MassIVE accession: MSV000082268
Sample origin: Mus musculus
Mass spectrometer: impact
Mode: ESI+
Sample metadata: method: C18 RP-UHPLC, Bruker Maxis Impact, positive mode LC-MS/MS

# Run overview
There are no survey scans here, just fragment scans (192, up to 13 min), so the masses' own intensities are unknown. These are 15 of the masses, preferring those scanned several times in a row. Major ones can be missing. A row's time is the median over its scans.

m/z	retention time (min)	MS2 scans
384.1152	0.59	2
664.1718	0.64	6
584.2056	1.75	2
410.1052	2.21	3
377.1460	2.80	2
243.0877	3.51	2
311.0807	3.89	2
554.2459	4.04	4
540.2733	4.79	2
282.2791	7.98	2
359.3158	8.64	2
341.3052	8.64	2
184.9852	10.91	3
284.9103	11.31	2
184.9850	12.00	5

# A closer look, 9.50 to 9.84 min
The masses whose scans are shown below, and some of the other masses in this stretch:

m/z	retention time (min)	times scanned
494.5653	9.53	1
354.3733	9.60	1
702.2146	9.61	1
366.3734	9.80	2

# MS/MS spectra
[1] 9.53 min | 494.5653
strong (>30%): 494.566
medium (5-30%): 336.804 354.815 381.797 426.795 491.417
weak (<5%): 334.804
Tentative composition C34H72N+. A better scan would help confirm this.

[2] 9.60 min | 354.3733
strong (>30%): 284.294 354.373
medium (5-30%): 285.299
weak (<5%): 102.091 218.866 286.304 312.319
Ion C23H48NO+, likely [M+H]+ of C23H47NO; structure open. (p = 0.99). Class: Fatty Acyls.
Assigned peaks:
102.091 C5H12NO+
284.294 C18H38NO+ loss of C5H10
354.373 C23H48NO+ (precursor)

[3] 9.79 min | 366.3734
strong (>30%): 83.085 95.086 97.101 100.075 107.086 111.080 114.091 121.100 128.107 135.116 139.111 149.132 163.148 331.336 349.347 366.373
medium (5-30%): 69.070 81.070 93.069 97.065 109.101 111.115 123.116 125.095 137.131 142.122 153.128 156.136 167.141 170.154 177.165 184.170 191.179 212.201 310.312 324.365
Tentatively the lipid FA 24:1 amide (C24H47NO, [M+H]+). (p = 0.54).
Assigned peaks:
69.070 C5H9+
81.070 C6H9+
83.085 C6H11+
93.069 C7H9+
95.086 C7H11+
97.065 C6H9O+
97.101 C7H13+
100.075 C5H10NO+
107.086 C8H11+
109.101 C8H13+
111.080 C7H11O+
114.091 C6H12NO+
121.100 C9H13+
123.116 C9H15+
125.095 C8H13O+
128.107 C7H14NO+
135.116 C10H15+
137.131 C10H17+
139.111 C9H15O+
142.122 C8H16NO+
149.132 C11H17+
153.128 C10H17O+
163.148 C12H19+
184.170 C11H22NO+
191.179 C14H23+
212.201 C13H26NO+
331.336 C24H43+ loss of H2O + NH3
366.373 C24H48NO+ (precursor)

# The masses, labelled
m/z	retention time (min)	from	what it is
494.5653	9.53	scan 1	tentatively C34H72N+
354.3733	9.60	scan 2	probably C23H47NO [M+H]+
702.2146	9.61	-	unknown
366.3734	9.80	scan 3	tentatively FA 24:1 amide, C24H47NO [M+H]+, usually a lab contaminant